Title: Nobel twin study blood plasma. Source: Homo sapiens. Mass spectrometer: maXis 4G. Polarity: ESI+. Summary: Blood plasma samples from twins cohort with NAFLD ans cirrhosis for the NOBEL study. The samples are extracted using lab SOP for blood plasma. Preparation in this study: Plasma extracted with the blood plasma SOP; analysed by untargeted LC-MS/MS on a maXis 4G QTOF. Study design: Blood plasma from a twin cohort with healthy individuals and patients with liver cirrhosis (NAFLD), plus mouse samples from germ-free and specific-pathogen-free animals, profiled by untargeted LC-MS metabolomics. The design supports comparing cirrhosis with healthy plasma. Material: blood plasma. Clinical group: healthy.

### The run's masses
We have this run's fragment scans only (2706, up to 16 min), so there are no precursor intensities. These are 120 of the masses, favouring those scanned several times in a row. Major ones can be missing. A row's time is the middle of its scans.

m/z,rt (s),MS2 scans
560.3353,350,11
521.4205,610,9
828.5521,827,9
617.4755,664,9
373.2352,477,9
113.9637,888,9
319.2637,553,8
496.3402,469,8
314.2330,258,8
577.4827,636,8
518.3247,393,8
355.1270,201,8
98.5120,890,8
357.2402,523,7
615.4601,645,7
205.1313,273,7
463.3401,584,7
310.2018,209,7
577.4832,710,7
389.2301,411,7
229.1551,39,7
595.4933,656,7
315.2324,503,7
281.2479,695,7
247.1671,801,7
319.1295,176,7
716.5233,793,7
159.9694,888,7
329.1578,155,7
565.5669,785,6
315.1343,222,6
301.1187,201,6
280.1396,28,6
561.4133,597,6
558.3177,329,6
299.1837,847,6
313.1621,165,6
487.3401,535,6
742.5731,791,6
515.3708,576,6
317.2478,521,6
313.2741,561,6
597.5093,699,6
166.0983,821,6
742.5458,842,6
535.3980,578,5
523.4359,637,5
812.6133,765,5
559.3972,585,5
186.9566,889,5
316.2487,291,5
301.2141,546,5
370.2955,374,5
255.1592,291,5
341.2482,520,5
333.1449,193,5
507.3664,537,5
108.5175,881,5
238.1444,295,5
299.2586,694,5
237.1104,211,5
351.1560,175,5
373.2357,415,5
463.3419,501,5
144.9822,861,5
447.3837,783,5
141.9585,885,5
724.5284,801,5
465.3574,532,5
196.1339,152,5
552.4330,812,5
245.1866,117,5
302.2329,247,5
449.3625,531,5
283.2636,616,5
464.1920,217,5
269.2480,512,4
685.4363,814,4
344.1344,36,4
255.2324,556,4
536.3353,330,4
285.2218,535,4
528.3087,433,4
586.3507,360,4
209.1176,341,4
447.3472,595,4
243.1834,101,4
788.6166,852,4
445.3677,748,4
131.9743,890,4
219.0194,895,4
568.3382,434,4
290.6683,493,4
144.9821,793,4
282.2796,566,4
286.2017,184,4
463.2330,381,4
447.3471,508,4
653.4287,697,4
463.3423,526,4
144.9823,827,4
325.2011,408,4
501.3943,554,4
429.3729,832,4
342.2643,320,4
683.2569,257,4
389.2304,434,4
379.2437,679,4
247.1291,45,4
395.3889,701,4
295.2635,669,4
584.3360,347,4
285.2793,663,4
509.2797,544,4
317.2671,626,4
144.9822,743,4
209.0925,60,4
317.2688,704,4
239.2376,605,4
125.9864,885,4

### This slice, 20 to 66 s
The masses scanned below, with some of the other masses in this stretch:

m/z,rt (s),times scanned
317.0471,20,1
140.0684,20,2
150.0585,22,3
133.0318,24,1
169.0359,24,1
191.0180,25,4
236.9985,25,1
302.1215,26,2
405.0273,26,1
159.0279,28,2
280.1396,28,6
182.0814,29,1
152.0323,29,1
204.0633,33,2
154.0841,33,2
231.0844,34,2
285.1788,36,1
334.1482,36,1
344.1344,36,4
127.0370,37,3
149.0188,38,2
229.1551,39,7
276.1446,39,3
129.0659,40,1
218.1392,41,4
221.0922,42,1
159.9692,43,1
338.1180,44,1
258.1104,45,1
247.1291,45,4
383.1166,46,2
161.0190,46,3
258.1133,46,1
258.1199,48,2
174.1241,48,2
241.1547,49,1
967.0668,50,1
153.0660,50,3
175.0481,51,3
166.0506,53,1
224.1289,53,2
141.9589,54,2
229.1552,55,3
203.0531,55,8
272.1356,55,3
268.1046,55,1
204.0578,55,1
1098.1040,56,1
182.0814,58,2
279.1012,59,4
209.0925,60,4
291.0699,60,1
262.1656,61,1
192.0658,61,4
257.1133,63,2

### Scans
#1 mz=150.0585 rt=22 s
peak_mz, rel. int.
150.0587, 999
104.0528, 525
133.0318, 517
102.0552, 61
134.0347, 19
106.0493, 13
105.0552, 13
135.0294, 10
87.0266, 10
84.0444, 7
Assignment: Ion formula C5H12NO2S+; adduct and structure open.
Peak formulas, by exact mass: m/z 102.0552 C4H8NO2+ loss of CH4S; m/z 104.0528 C4H10NS+ loss of CH2O2; m/z 133.0318 C5H9O2S+ loss of NH3; m/z 150.0587 C5H12NO2S+ precursor

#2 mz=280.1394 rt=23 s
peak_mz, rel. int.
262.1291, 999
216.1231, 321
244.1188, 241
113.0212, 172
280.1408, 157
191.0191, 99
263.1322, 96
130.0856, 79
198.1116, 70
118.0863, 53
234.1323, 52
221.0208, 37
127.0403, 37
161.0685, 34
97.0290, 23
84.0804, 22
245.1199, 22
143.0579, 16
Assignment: Likely formula C11H21NO7 ([M+H]+, ion C11H22NO7+).
Peak formulas, by exact mass: m/z 118.0863 C5H12NO2+ loss of C6H10O5; m/z 130.0856 C6H12NO2+ loss of C5H10O5; m/z 216.1231 C10H18NO4+ loss of CH2O2 + H2O; m/z 244.1188 C11H18NO5+ loss of 2 H2O; m/z 262.1291 C11H20NO6+ loss of H2O; m/z 280.1408 C11H22NO7+ precursor
Possible structures for C11H21NO7 [M+H]+ (probability): 15% N-(1-Deoxy-1-fructosyl)valine, CC(C)C(NCC1(O)OC(CO)C(O)C1O)C(=O)O; 8% CC(C)C(NCC(=O)C(O)C(O)C(O)CO)C(=O)O; 7% N-(1-deoxy-fructopyranos-1-yl)-valine betaine, CC(C)C(NCC1(O)OCC(O)C(O)C1O)C(=O)O; 70% something else

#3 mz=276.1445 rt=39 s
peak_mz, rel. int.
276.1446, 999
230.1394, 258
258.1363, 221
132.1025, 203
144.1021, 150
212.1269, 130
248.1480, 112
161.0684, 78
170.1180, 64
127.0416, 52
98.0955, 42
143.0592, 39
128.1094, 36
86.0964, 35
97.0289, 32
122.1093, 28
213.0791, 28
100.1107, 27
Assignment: Ion formula C12H22NO6+; adduct and structure open.
Peak formulas, by exact mass: m/z 86.0964 C5H12N+ loss of C7H10O6; m/z 97.0289 C5H5O2+ loss of C7H17NO4; m/z 127.0416 C9H5N+•; m/z 132.1025 C6H14NO2+ loss of C6H8O4; m/z 144.1021 C7H14NO2+ loss of C5H8O4; m/z 170.1180 C9H16NO2+ loss of C3H6O4; m/z 230.1394 C11H20NO4+ loss of CH2O2; m/z 276.1446 C12H22NO6+ precursor

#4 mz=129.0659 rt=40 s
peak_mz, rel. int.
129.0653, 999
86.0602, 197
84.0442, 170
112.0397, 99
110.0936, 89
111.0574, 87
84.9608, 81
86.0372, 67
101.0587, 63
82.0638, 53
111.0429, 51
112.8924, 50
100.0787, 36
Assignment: Likely formula C5H8N2O2 ([M+H]+, ion C5H9N2O2+).
Peak formulas, by exact mass: m/z 84.0442 C4H6NO+ loss of CH3NO; m/z 86.0602 C4H8NO+ loss of HNCO; m/z 112.0397 C5H6NO2+ loss of NH3; m/z 129.0653 C5H9N2O2+ precursor
Possible structures for C5H8N2O2 [M+H]+ (probability): 12% 5,6-dihydro thymine, CC1CNC(=O)NC1=O; 6% 1,3-Diazepane-2,4-dione, O=C1CCCNC(=O)N1; 5% 5,5-Dimethylhydantoin, CC1(C)NC(=O)NC1=O; 77% something else

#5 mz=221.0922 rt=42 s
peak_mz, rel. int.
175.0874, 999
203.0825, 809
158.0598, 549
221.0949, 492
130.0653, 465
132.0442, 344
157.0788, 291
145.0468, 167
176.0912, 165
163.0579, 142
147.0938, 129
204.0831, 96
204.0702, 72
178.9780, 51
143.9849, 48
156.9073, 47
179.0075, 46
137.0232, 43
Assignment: Likely formula C11H12N2O3 ([M+H]+, ion C11H13N2O3+).
Peak formulas, by exact mass: m/z 130.0653 C9H8N+ loss of C2H5NO3; m/z 132.0442 C8H6NO+ loss of C3H7NO2; m/z 137.0232 C7H5O3+ loss of C4H8N2; m/z 158.0598 C10H8NO+ loss of CH5NO2; m/z 175.0874 C10H11N2O+ loss of CH2O2; m/z 203.0825 C11H11N2O2+ loss of H2O; m/z 221.0949 C11H13N2O3+ precursor
Possible structures for C11H12N2O3 [M+H]+ (probability): 38% Oxindolylalanine, NC(CC1C(=O)Nc2ccccc21)C(=O)O; 6% 2-amino-3-(3-hydroxyindol-3-yl)propanoic acid, NC(CC1(O)C=Nc2ccccc21)C(=O)O; 4% O=CC1CC2(O)c3ccccc3NC2(O)N1; 52% something else

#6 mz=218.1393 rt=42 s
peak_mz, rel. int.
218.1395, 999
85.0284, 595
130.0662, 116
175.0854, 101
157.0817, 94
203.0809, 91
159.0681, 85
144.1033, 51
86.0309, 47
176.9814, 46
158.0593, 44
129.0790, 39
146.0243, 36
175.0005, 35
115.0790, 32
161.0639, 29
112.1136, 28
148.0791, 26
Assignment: Ion formula C10H20NO4+; adduct and structure open.
Peak formulas, by exact mass: m/z 85.0284 C4H5O2+ loss of C6H15NO2; m/z 130.0662 C9H8N+; m/z 218.1395 C10H20NO4+ precursor

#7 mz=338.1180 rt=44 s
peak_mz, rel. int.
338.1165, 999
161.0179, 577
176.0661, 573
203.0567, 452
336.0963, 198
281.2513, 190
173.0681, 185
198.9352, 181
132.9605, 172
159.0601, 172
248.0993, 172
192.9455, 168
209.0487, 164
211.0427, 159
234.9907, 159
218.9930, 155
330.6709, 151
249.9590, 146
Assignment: Precursor loses C6H10O5 to 176.0661. No confident formula. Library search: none.

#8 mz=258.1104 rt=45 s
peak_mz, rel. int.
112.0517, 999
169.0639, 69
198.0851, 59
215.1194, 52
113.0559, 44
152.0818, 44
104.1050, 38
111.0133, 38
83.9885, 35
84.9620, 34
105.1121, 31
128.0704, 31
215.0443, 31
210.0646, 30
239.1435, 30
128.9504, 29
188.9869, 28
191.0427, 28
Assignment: Ion formula C8H21NO6P+; adduct and structure open. This scan alone may not settle the call.

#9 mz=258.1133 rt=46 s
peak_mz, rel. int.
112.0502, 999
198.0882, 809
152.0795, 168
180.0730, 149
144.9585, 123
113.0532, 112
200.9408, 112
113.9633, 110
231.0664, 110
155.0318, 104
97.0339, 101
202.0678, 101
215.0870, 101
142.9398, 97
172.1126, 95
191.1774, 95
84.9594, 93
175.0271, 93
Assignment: Low-mass fragments fit 172.1126 C12H14N+. No confident formula. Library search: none.

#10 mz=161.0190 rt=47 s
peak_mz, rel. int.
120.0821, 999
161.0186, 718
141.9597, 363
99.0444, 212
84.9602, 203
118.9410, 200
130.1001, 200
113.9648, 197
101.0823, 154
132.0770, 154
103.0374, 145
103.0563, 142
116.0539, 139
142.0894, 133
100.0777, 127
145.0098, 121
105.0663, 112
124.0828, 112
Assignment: No confident formula. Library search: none.

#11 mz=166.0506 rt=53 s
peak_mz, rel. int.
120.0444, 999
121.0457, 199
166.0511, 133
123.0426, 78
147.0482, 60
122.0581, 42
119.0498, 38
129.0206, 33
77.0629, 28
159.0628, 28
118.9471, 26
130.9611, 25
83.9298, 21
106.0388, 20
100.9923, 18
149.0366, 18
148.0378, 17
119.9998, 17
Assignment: Likely formula C8H7NO3 ([M+H]+, ion C8H8NO3+).
Peak formulas, by exact mass: m/z 120.0444 C7H6NO+ loss of CH2O2; m/z 166.0511 C8H8NO3+ precursor

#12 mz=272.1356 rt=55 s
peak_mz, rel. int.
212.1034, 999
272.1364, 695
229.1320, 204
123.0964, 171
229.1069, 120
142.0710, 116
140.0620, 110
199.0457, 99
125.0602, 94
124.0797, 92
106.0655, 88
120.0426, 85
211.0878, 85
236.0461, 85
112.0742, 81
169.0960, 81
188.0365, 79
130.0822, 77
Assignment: Low-mass fragments fit 125.0602 C7H9O2+, 106.0655 C7H8N+. No confident formula. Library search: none.

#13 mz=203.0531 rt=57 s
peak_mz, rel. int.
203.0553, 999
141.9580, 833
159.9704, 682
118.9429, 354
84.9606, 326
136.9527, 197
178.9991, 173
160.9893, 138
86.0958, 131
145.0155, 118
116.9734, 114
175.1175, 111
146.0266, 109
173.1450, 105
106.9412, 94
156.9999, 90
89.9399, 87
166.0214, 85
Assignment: No confident formula. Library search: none.

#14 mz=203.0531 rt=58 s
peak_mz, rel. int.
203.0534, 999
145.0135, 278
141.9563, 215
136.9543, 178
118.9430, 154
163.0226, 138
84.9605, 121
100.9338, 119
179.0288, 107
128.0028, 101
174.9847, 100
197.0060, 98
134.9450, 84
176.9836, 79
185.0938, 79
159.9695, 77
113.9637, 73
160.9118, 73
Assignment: Low-mass fragments fit 145.0135 C5H5O5+. No confident formula. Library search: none.

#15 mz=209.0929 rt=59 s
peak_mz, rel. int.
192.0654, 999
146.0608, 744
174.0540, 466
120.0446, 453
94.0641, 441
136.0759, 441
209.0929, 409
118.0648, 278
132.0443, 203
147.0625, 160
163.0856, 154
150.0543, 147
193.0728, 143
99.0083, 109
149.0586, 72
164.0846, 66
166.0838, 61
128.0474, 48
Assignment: Best structure, with high confidence: Kynurenine, Nc1ccccc1C(=O)CC(N)C(=O)O (C10H12N2O3, [M+H]+).
Peak formulas, by exact mass: m/z 99.0083 C4H3O3+ loss of C6H10N2; m/z 118.0648 C8H8N+ loss of C2H5NO3; m/z 120.0446 C7H6NO+ loss of C3H7NO2; m/z 132.0443 C8H6NO+ loss of C2H7NO2; m/z 136.0759 C8H10NO+ loss of C2H3NO2; m/z 146.0608 C9H8NO+ loss of CH5NO2; m/z 150.0543 C8H8NO2+ loss of C2H5NO; m/z 192.0654 C10H10NO3+ loss of NH3; m/z 193.0728 C10H11NO3+•; m/z 209.0929 C10H13N2O3+ precursor
Possible structures for C10H12N2O3 [M+H]+ (probability): 95% Kynurenine, Nc1ccccc1C(=O)CC(N)C(=O)O; 5% something else

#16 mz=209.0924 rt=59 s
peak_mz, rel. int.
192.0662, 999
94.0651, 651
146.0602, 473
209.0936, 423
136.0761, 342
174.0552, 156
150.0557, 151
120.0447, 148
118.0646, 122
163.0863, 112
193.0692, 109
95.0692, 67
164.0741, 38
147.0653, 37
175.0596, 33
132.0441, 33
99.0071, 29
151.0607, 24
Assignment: [M+H]+ of Kynurenine (C10H12N2O3); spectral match. c1cccc(N)c1C(=O)CC(N)C(=O)O.
Peak formulas, by exact mass: m/z 94.0651 C6H8N+ loss of C4H5NO3; m/z 99.0071 C4H3O3+ loss of C6H10N2; m/z 118.0646 C8H8N+ loss of C2H5NO3; m/z 120.0447 C7H6NO+ loss of C3H7NO2; m/z 136.0761 C8H10NO+ loss of C2H3NO2; m/z 146.0602 C9H8NO+ loss of CH5NO2; m/z 150.0557 C8H8NO2+ loss of C2H5NO; m/z 163.0863 C9H11N2O+ loss of CH2O2; m/z 174.0552 C10H8NO2+ loss of H2O + NH3; m/z 192.0662 C10H10NO3+ loss of NH3; m/z 209.0936 C10H13N2O3+ precursor

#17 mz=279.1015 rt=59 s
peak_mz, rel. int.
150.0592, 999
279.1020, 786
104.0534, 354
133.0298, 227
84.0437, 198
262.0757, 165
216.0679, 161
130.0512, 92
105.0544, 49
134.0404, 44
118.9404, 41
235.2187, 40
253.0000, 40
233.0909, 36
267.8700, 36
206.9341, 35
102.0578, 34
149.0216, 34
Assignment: Tentatively gamma-Glutamylmethionine, CSCCC(NC(=O)CCC(N)C(=O)O)C(=O)O or a related isomer (C10H18N2O5S, [M+H]+). This scan alone may not settle the call.
Peak formulas, by exact mass: m/z 84.0437 C4H6NO+ loss of C6H13NO4S; m/z 104.0534 C4H10NS+ loss of C6H9NO5; m/z 150.0592 C5H12NO2S+ loss of C5H7NO3; m/z 262.0757 C10H16NO5S+ loss of NH3; m/z 279.1020 C10H19N2O5S+ precursor
Possible structures for C10H18N2O5S [M+H]+ (probability): 39% gamma-Glutamylmethionine, CSCCC(NC(=O)CCC(N)C(=O)O)C(=O)O; 61% something else

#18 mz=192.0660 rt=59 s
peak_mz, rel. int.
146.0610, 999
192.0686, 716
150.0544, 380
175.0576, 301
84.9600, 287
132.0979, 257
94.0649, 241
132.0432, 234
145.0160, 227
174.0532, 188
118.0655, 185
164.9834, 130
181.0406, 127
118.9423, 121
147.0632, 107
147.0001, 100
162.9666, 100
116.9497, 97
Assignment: Comes out with scan 15, and the two masses fit one molecule, C10H12N2O3, as [M+H]+ there and [M+H-NH3]+ here. Going by this scan only: Precursor loses C2H2O to 150.0544, CH2O2 to 146.0610, C2H2O3 to 118.0655. Low-mass fragments fit 118.0655 C8H8N+, 94.0649 C6H8N+. No confident formula. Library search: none.

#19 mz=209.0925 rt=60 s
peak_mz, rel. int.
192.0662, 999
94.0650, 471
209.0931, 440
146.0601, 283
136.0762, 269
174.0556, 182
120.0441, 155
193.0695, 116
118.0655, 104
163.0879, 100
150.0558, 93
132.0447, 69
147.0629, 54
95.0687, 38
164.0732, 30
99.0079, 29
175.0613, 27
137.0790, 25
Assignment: Neutral formula C10H12N2O3 ([M+H]+); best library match Kynurenine, SMILES Nc1ccccc1C(=O)CC(N)C(=O)O.
Peak formulas, by exact mass: m/z 94.0650 C6H8N+ loss of C4H5NO3; m/z 99.0079 C4H3O3+ loss of C6H10N2; m/z 118.0655 C8H8N+ loss of C2H5NO3; m/z 120.0441 C7H6NO+ loss of C3H7NO2; m/z 132.0447 C8H6NO+ loss of C2H7NO2; m/z 136.0762 C8H10NO+ loss of C2H3NO2; m/z 146.0601 C9H8NO+ loss of CH5NO2; m/z 150.0558 C8H8NO2+ loss of C2H5NO; m/z 174.0556 C10H8NO2+ loss of H2O + NH3; m/z 192.0662 C10H10NO3+ loss of NH3; m/z 209.0931 C10H13N2O3+ precursor

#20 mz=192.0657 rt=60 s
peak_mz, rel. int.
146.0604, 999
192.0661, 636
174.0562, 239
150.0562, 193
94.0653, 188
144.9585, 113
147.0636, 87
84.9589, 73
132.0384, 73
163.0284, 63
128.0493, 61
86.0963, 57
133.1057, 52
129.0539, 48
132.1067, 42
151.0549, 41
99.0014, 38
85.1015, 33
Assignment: Elutes with scan 15, and together they fit one molecule, C10H12N2O3, as [M+H]+ there and [M+H-NH3]+ here. The ion is then C10H10NO3+.
Peak formulas, by exact mass: m/z 94.0653 C6H8N+ loss of C4H2O3; m/z 128.0493 C9H6N+ loss of CH2O2 + H2O; m/z 146.0604 C9H8NO+ loss of CH2O2; m/z 192.0661 C10H10NO3+ precursor
Possible structures for C10H9NO3 [M+H]+ (probability): 21% (2-oxo-2,3-dihydro-1H-indol-3-yl)acetic acid, O=C(O)CC1C(O)=Nc2ccccc21; 5% 2-oxo-1,2,3,4-tetrahydroquinoline-4-carboxylic acid, O=C(O)C1CC(O)=Nc2ccccc21; 74% something else

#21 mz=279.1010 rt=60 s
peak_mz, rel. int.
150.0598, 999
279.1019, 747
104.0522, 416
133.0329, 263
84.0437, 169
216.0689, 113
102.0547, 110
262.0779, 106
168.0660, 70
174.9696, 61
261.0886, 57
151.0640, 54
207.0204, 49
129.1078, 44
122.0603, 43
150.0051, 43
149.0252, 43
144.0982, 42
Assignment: Ion formula C10H19N2O5S+; adduct and structure open. This scan alone may not settle the call.

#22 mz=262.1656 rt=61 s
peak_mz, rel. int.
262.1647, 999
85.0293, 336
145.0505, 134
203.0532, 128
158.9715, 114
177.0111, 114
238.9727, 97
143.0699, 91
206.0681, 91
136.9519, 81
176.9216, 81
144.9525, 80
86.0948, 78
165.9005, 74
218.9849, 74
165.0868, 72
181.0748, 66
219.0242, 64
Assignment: Tentative composition C12H24NO5+. The call may need more than this one scan.

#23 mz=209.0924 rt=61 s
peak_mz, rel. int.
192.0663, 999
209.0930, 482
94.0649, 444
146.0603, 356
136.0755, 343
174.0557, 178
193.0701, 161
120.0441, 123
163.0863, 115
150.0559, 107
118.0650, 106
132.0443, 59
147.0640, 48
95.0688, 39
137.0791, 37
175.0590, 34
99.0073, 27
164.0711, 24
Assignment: Level 2: Kynurenine | C10H12N2O3 | [M+H]+ | Nc1ccccc1C(=O)CC(N)C(=O)O.
Peak formulas, by exact mass: m/z 94.0649 C6H8N+ loss of C4H5NO3; m/z 99.0073 C4H3O3+ loss of C6H10N2; m/z 118.0650 C8H8N+ loss of C2H5NO3; m/z 120.0441 C7H6NO+ loss of C3H7NO2; m/z 136.0755 C8H10NO+ loss of C2H3NO2; m/z 146.0603 C9H8NO+ loss of CH5NO2; m/z 150.0559 C8H8NO2+ loss of C2H5NO; m/z 163.0863 C9H11N2O+ loss of CH2O2; m/z 164.0711 C9H10NO2+ loss of CH3NO; m/z 174.0557 C10H8NO2+ loss of H2O + NH3; m/z 192.0663 C10H10NO3+ loss of NH3; m/z 209.0930 C10H13N2O3+ precursor

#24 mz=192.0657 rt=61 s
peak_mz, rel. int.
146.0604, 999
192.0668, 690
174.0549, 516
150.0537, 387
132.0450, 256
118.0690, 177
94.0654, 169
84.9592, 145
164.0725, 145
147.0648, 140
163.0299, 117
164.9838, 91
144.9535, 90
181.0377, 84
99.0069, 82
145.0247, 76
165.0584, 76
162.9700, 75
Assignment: Comes out with scan 15, and the two masses fit one molecule, C10H12N2O3, as [M+H]+ there and [M+H-NH3]+ here. That would make the ion C10H10NO3+.
Peak formulas, by exact mass: m/z 94.0654 C6H8N+ loss of C4H2O3; m/z 99.0069 C4H3O3+ loss of C6H7N; m/z 132.0450 C8H6NO+ loss of C2H4O2; m/z 146.0604 C9H8NO+ loss of CH2O2; m/z 174.0549 C10H8NO2+ loss of H2O; m/z 192.0668 C10H10NO3+ precursor

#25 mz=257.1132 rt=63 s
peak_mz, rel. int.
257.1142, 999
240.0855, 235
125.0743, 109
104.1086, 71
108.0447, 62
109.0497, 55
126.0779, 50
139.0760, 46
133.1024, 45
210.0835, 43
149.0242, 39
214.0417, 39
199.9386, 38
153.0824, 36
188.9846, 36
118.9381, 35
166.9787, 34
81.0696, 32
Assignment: Tentative composition C11H17N2O5+.

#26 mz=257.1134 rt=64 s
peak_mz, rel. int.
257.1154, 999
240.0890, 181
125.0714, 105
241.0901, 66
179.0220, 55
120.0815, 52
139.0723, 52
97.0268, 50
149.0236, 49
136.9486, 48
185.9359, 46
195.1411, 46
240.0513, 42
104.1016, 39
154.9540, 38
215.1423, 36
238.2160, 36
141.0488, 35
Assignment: Precursor loses C5H8O4 to 125.0714. Low-mass fragments fit 125.0714 C6H9N2O+, 120.0815 C8H10N+. Commonly read as 120.0815 (phenylalanine immonium), though other structures fit. No confident formula. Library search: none.

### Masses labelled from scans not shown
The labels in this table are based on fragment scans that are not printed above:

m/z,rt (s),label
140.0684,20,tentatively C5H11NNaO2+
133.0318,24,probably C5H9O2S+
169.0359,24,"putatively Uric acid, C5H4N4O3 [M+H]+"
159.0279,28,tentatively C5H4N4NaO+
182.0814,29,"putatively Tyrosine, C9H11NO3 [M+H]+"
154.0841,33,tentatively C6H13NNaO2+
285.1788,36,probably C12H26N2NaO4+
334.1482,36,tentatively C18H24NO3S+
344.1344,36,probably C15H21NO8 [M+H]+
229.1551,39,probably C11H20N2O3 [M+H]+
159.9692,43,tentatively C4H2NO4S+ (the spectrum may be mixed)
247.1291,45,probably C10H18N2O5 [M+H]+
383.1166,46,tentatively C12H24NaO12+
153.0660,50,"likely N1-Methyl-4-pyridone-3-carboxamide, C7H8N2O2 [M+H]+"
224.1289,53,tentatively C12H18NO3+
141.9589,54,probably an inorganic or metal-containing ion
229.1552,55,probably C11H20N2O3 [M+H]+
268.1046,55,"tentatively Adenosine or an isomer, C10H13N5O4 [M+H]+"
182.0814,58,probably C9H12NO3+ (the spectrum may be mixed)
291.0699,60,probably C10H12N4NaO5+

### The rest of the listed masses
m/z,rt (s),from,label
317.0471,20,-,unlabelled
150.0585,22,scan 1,C5H12NO2S+
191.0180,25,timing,probably [M+Na]+ of the molecule that gives 169.0359 (putatively Uric acid)
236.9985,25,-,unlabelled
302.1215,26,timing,probably [M+Na]+ of the molecule that gives 280.1396 (C11H21NO7)
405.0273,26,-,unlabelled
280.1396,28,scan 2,probably C11H21NO7 [M+H]+
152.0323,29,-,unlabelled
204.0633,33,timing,probably [M+Na]+ of the molecule that gives 182.0814 (putatively Tyrosine)
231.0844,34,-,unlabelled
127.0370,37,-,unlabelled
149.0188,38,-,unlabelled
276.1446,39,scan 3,C12H22NO6+
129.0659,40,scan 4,probably C5H8N2O2 [M+H]+
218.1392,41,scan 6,C10H20NO4+
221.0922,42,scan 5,probably C11H12N2O3 [M+H]+
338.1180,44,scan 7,unlabelled
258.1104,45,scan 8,probably C8H21NO6P+
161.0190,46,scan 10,unlabelled
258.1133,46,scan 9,unlabelled
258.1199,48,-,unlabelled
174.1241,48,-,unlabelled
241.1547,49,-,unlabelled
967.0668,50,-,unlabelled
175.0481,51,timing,probably [M+Na]+ of the molecule that gives 153.0660 (likely N1-Methyl-4-pyridone-3-carboxamide)
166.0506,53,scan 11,probably C8H7NO3 [M+H]+
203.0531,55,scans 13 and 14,unlabelled
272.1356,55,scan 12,unlabelled
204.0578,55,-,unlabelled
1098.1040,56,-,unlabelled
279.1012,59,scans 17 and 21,"tentatively gamma-Glutamylmethionine or an isomer, C10H18N2O5S [M+H]+"
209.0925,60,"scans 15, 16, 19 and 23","Kynurenine, C10H12N2O3 [M+H]+"
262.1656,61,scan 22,tentatively C12H24NO5+
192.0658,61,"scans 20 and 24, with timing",probably [M+H-NH3]+ of the molecule that gives 209.0925 (Kynurenine)
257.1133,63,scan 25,tentatively C11H17N2O5+

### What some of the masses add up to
- At 24 s, 2 masses probably come from one molecule, putatively Uric acid (C5H4N4O3): 169.0359 [M+H]+ and 191.0180 [M+Na]+.
- At 28 s, 2 masses probably come from one molecule, C11H21NO7: 280.1396 [M+H]+ and 302.1215 [M+Na]+.
- At 29 s, 2 masses probably come from one molecule, putatively Tyrosine (C9H11NO3): 182.0814 [M+H]+ and 204.0633 [M+Na]+.
- At 50 s, 2 masses probably come from one molecule, likely N1-Methyl-4-pyridone-3-carboxamide (C7H8N2O2): 153.0660 [M+H]+ and 175.0481 [M+Na]+.
- At 60 s, 2 masses probably come from one molecule, Kynurenine (C10H12N2O3): 209.0925 [M+H]+ and 192.0658 [M+H-NH3]+.